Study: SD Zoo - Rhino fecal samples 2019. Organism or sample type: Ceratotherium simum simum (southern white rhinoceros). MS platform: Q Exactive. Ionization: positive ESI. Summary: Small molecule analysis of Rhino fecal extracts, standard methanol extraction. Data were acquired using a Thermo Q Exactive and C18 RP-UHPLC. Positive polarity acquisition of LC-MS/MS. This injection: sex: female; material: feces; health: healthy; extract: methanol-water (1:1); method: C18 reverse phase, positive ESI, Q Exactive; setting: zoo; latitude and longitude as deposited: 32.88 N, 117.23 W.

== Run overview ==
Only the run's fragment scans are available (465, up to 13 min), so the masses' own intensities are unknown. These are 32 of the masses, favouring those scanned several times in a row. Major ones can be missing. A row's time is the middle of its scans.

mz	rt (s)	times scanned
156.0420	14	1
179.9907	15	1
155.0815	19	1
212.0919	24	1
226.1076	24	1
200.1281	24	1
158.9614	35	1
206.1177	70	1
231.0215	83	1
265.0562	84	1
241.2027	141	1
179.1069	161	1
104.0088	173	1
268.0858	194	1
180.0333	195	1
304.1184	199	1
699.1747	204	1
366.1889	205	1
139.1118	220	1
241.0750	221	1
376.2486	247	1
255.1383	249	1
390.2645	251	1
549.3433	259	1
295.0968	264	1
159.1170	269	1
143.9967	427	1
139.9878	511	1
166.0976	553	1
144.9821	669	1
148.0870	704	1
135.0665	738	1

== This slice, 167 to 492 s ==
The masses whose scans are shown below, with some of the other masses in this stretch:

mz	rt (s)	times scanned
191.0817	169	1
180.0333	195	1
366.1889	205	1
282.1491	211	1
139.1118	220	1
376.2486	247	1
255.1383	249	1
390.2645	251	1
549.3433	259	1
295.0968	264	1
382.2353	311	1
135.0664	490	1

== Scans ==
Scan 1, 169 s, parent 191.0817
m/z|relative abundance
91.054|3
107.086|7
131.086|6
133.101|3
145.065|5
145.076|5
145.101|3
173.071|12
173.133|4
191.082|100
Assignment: The ion is C10H11N2O2+.
Peaks: 191.082 = C10H11N2O2+ precursor; 173.071 = C10H9N2O+ loss of H2O; 145.076 = C9H9N2+ loss of CH2O2; 107.086 = C8H11+ loss of C2N2O2; 91.054 = C7H7+

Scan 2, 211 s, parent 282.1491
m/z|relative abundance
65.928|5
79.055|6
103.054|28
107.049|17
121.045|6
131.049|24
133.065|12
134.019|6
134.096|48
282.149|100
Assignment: Best formula C18H19NO2 as [M+H]+; not identified further.
Peaks: 282.149 = C18H20NO2+ precursor; 134.096 = C9H12N+; 133.065 = C9H9O+; 131.049 = C9H7O+; 107.049 = C7H7O+; 103.054 = C8H7+; 79.055 = C6H7+

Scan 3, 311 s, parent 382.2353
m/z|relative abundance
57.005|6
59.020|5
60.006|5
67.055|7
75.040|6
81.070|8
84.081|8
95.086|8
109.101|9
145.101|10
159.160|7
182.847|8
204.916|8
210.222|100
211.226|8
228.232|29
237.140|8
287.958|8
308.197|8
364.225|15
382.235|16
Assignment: Ion formula probably C17H37NO6P+.
Peaks: 382.235 = C17H37NO6P+ precursor; 364.225 = C17H35NO5P+ loss of H2O; 228.232 = C14H30NO+; 210.222 = C14H28N+; 145.101 = C11H13+; 109.101 = C8H13+; 95.086 = C7H11+; 84.081 = C5H10N+; 81.070 = C6H9+; 67.055 = C5H7+

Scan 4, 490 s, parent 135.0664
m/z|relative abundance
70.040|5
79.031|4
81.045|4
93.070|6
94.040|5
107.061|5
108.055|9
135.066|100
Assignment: The ion is C6H7N4+.
Peaks: 135.066 = C6H7N4+ precursor; 108.055 = C5H6N3+ loss of HCN; 94.040 = C4H4N3+ loss of C2H3N; 81.045 = C4H5N2+ loss of C2H2N2

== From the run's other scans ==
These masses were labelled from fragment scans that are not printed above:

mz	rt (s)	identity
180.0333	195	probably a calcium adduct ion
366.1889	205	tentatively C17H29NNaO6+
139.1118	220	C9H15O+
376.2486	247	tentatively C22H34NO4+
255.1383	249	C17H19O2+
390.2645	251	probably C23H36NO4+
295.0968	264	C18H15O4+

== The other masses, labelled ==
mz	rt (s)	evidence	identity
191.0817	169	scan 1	C10H11N2O2+
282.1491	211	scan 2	probably C18H19NO2 [M+H]+
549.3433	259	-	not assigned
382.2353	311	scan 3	tentatively C17H37NO6P+
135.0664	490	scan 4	C6H7N4+